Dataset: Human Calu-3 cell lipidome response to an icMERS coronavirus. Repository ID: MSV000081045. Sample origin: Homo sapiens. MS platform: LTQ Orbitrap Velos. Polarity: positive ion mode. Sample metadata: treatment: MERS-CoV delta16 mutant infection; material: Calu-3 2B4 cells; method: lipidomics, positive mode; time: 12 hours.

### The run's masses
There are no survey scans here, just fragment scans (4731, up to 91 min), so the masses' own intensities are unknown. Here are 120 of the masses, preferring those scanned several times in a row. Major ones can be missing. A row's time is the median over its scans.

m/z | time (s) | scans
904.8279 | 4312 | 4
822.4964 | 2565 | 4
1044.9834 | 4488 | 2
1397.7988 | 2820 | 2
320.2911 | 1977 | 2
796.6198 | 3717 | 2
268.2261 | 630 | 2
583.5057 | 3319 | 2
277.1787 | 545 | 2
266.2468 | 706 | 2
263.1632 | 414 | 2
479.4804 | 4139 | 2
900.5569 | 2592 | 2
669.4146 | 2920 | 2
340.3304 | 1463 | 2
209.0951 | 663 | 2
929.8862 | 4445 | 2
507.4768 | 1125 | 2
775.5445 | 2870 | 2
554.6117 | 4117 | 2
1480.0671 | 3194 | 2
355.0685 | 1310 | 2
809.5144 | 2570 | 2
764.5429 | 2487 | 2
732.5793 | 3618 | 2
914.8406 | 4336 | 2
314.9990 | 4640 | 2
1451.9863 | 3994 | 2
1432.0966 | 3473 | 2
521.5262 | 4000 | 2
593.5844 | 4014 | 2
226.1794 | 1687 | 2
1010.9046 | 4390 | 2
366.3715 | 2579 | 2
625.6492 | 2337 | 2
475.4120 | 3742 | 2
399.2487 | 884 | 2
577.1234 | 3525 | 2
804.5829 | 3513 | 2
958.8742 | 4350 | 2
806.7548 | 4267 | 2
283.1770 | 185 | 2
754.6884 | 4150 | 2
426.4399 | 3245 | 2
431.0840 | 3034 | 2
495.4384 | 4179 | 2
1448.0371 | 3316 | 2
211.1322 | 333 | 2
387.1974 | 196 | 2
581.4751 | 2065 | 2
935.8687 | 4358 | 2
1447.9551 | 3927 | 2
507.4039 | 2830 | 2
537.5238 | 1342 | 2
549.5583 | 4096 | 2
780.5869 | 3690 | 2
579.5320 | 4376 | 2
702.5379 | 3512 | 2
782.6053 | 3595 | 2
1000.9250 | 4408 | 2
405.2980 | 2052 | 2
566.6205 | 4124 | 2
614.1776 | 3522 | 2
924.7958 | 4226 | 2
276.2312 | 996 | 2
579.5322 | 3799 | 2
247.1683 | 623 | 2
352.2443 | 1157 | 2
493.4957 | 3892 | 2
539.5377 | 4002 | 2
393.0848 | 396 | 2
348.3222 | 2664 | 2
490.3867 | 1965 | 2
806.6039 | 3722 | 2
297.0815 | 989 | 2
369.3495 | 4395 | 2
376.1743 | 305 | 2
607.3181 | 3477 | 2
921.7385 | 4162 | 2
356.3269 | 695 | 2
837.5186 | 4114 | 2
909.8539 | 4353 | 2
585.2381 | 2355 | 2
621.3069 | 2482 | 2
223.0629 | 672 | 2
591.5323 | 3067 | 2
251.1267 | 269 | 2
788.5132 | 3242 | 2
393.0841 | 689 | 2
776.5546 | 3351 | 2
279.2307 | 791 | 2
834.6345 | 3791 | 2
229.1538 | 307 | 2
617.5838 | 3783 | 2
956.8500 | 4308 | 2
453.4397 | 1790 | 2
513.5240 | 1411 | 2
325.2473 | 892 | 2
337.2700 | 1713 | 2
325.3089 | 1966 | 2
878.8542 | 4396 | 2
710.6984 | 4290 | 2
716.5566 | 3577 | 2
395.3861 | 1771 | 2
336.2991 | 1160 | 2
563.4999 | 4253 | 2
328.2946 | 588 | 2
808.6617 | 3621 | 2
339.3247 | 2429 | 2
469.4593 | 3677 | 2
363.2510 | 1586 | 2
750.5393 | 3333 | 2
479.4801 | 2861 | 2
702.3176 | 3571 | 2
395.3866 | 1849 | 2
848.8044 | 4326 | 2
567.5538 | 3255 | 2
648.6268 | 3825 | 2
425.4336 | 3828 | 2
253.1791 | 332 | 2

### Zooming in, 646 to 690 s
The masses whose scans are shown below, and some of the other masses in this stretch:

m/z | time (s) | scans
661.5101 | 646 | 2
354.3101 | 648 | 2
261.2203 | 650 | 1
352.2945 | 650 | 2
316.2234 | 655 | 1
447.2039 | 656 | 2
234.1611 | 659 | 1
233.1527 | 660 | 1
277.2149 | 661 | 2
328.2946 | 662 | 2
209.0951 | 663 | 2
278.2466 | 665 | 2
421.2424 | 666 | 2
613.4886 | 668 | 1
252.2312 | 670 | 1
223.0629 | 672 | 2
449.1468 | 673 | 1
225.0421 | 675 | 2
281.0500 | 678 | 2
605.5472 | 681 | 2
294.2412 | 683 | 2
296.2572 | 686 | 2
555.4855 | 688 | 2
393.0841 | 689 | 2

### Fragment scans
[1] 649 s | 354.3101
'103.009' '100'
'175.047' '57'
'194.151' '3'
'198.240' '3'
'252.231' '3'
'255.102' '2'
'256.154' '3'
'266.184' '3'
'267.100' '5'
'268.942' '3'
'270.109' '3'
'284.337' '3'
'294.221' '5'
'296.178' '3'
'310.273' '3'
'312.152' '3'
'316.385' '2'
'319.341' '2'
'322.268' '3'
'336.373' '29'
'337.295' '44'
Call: Reads as siloxane background ion. A better scan would help confirm this.

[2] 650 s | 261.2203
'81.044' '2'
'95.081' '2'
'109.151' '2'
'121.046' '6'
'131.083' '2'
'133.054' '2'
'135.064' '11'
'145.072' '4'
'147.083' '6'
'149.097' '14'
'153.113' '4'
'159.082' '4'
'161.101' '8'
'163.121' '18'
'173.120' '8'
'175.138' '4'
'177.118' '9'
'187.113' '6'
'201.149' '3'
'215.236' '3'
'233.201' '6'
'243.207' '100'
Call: Ion formula probably C18H29O+. A better scan would help confirm this.

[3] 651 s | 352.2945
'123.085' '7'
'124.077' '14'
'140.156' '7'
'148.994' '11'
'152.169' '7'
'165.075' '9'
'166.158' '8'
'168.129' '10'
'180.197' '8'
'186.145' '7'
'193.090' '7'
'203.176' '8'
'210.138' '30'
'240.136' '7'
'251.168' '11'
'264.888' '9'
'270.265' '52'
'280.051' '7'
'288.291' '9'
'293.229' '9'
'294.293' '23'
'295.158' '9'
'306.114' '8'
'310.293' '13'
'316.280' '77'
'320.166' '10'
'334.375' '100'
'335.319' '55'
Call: Ion formula probably C20H38N3O2+. A better scan would help confirm this. Much of the strong signal is not assigned to this ion.

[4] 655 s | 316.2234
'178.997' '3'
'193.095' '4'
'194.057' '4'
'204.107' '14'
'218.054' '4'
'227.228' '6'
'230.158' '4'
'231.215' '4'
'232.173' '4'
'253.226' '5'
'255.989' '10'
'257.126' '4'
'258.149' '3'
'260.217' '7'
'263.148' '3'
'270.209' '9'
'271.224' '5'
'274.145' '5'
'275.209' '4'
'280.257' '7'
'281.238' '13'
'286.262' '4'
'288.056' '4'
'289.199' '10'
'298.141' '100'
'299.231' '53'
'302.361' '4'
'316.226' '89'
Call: Ion formula probably C18H31NNaO2+. This ion alone may not settle the call. Much of the strong signal is not assigned to this ion.

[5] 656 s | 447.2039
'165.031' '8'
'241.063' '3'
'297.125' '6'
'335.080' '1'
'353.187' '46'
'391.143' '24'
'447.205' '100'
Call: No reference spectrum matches. Candidate ion formulas, none certain: C21H37O6P2+ 0.38. Precursor loses C4H8 to 391.143.

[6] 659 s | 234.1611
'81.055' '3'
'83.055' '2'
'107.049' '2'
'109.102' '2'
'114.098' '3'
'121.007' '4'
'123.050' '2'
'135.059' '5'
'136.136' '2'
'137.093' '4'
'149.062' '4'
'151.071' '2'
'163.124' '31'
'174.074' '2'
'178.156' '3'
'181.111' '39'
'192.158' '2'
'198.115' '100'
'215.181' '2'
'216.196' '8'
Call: Ion formula probably C12H25ClNO+. A better scan would help confirm this.

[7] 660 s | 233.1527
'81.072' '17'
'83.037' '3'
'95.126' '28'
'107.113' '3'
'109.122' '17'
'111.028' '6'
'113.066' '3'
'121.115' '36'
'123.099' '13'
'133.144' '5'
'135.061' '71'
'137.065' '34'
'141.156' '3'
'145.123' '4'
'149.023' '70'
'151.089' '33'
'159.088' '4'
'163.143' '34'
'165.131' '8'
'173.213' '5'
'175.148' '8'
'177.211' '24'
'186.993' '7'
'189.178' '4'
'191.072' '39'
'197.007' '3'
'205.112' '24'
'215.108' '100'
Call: The ion is C15H21O2+. A better scan would help confirm this. Much of the strong signal is not assigned to this ion.

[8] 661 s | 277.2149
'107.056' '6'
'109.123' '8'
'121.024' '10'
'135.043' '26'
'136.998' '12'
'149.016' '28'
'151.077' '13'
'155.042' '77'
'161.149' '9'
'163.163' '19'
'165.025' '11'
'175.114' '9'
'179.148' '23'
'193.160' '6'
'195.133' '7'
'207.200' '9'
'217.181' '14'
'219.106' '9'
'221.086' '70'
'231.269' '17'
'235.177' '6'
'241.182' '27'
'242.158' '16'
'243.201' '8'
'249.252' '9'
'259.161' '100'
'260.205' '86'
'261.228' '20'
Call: The ion is C18H29O2+. A better scan would help confirm this. Much of the strong signal is not assigned to this ion.

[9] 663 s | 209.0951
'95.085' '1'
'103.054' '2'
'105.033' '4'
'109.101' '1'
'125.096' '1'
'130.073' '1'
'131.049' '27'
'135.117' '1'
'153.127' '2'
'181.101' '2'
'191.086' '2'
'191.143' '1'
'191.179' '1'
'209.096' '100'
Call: [M+H]+ of C15H12O, probably Chalcone, O=C(C=Cc1ccccc1)c1ccccc1.
Annotated peaks:
  103.054 C8H7+
  105.033 C7H5O+ benzoyl
  131.049 C9H7O+ (loss of C6H6)
  181.101 C14H13+ (loss of CO)
  191.086 C15H11+ (loss of H2O)
  209.096 C15H13O+ precursor
Structure candidates for C15H12O [M+H]+, most likely first:
  Chalcone, O=C(C=Cc1ccccc1)c1ccccc1 (0.87)
  not listed (0.13)

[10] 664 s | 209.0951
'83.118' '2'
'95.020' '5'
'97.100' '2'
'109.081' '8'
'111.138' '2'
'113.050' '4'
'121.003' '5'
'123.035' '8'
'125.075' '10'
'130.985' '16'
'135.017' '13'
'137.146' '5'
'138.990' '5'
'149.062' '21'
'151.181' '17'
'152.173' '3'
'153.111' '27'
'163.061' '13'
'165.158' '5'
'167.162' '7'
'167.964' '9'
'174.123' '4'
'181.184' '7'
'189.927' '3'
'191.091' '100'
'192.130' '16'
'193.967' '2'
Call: The ion is C15H13O+. A better scan would help confirm this. Much of the strong signal is not assigned to this ion.

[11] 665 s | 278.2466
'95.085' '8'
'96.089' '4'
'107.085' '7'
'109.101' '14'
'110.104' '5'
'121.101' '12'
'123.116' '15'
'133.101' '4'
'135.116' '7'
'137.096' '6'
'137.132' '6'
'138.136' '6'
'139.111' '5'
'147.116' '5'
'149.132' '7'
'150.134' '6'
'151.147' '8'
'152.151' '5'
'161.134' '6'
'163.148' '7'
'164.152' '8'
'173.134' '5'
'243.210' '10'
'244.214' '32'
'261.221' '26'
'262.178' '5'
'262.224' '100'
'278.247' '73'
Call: Ion formula probably C18H32NO+. A better scan would help confirm this.

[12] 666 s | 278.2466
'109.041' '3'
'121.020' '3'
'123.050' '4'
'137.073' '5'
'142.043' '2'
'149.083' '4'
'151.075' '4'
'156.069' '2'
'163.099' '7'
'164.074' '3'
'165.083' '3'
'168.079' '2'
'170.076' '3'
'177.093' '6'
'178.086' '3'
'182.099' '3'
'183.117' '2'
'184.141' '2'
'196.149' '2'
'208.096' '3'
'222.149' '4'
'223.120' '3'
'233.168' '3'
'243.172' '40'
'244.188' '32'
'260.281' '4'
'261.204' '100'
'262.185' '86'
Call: Ion formula probably C18H32NO+. This ion alone may not settle the call. Much of the strong signal is not assigned to this ion.

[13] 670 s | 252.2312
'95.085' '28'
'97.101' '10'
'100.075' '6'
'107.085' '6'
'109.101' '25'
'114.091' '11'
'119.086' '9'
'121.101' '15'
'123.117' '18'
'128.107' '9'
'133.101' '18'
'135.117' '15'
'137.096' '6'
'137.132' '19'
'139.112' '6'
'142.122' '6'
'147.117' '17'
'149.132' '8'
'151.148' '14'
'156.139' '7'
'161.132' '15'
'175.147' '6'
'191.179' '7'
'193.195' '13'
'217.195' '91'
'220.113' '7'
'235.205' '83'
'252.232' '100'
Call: Likely formula C16H29NO ([M+H]+, ion C16H30NO+).
Annotated peaks:
  95.085 C7H11+
  97.101 C7H13+
  100.075 C5H10NO+
  107.085 C8H11+
  109.101 C8H13+
  114.091 C6H12NO+
  119.086 C9H11+
  121.101 C9H13+
  123.117 C9H15+
  128.107 C7H14NO+
  133.101 C10H13+
  135.117 C10H15+
  137.096 C9H13O+
  137.132 C10H17+
  139.112 C9H15O+
  142.122 C8H16NO+
  149.132 C11H17+
  151.148 C11H19+
  156.139 C9H18NO+ (loss of C7H12)
  175.147 C13H19+
  191.179 C14H23+ (loss of C2H7NO)
  193.195 C14H25+ (loss of C2H5NO)
  217.195 C16H25+ (loss of H2O + NH3)
  235.205 C16H27O+ (loss of NH3)
  252.232 C16H30NO+ precursor

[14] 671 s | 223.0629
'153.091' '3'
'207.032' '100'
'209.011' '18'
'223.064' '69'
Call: Reads as siloxane background ion.

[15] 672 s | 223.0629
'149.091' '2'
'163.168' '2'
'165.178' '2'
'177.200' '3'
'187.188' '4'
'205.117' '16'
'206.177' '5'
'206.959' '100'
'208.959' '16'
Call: Reads as siloxane background ion. A better scan would help confirm this.

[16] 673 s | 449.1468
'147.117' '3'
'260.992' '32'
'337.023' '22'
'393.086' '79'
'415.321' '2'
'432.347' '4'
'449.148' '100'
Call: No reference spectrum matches. Candidate ion formulas, none certain: C20H25N4O6S+ 0.57. The first would be C20H24N4O6S as [M+H]+. Under C20H25N4O6S+: assigned ions: 393.086 C16H17N4O6S+, 337.023 C12H9N4O6S+, 260.992 C6H5N4O6S+. Precursor loses C4H8 to 393.086.

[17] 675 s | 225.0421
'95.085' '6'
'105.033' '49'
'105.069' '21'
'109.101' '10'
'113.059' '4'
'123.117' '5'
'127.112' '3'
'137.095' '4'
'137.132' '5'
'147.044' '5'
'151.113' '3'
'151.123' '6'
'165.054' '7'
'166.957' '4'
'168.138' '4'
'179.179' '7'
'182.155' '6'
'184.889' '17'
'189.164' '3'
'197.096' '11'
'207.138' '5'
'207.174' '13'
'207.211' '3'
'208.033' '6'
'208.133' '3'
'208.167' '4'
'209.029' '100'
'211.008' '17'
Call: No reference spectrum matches. Formula: undetermined. By mass alone: 105.069 C8H9+.

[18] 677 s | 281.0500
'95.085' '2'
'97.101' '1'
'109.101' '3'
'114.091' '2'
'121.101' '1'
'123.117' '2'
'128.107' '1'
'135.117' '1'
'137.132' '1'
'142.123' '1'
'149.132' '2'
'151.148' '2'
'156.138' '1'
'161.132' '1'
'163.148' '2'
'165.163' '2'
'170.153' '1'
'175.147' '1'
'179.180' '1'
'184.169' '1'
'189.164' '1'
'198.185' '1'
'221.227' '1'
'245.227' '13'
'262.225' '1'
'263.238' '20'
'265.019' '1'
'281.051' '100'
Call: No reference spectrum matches. Formula: undetermined.

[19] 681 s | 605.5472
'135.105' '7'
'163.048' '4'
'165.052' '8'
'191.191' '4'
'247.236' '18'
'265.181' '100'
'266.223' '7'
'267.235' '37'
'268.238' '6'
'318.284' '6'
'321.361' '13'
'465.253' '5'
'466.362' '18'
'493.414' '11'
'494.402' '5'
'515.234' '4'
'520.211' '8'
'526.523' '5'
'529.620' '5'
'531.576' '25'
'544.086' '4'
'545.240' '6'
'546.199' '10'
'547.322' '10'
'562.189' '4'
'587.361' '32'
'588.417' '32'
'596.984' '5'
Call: The ion is C39H73O4+. A better scan would help confirm this.

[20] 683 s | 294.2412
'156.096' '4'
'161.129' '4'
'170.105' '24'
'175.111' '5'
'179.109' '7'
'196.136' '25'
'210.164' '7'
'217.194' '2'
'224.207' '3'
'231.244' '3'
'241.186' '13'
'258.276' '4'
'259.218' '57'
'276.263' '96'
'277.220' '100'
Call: The ion is C18H32NO2+. A better scan would help confirm this. Much of the strong signal is not assigned to this ion.

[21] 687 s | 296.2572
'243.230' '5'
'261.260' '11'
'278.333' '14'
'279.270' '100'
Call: The ion is C18H34NO2+. A better scan would help confirm this. Much of the strong signal is not assigned to this ion.

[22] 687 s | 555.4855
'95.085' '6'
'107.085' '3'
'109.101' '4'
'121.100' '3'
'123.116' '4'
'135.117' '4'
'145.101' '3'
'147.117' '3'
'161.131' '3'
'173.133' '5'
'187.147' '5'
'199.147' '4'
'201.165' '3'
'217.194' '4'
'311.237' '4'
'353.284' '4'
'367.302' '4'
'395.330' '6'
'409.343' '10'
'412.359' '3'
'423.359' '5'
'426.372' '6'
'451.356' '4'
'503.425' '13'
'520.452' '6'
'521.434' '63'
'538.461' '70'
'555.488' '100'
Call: Ion formula probably C36H63N2O2+. A better scan would help confirm this.

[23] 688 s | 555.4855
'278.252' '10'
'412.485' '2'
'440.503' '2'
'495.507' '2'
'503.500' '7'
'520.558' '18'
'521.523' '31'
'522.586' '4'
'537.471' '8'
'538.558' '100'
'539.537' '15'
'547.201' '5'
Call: Ion formula probably C36H63N2O2+. A better scan would help confirm this. Much of the strong signal is not assigned to this ion.

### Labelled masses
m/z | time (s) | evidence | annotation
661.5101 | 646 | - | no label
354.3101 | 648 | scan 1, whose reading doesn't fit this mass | no label
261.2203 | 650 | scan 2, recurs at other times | tentatively C18H29O+ (perhaps background, or a peak's tail)
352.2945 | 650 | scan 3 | tentatively C20H38N3O2+ (the spectrum may be mixed)
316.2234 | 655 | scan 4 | tentatively C18H31NNaO2+ (the spectrum may be mixed)
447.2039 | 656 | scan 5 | no label
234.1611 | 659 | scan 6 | tentatively C12H25ClNO+
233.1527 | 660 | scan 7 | probably C15H21O2+ (the spectrum may be mixed)
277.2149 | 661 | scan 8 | probably C18H29O2+ (the spectrum may be mixed)
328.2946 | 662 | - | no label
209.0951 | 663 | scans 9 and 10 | likely Chalcone, C15H12O [M+H]+
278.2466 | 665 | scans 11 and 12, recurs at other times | tentatively C18H32NO+ (perhaps background, or a peak's tail)
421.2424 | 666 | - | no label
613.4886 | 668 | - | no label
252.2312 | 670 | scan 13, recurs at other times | probably C16H29NO [M+H]+ (perhaps background, or a peak's tail)
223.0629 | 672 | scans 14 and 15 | probably a siloxane background ion
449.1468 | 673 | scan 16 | no label
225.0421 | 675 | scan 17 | no label
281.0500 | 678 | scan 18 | no label
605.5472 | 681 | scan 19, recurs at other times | probably C39H73O4+ (perhaps background, or a peak's tail)
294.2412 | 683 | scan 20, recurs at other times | probably C18H32NO2+ (the spectrum may be mixed) (perhaps background, or a peak's tail)
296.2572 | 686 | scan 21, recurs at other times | probably C18H34NO2+ (the spectrum may be mixed) (perhaps background, or a peak's tail)
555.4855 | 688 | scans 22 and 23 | tentatively C36H63N2O2+
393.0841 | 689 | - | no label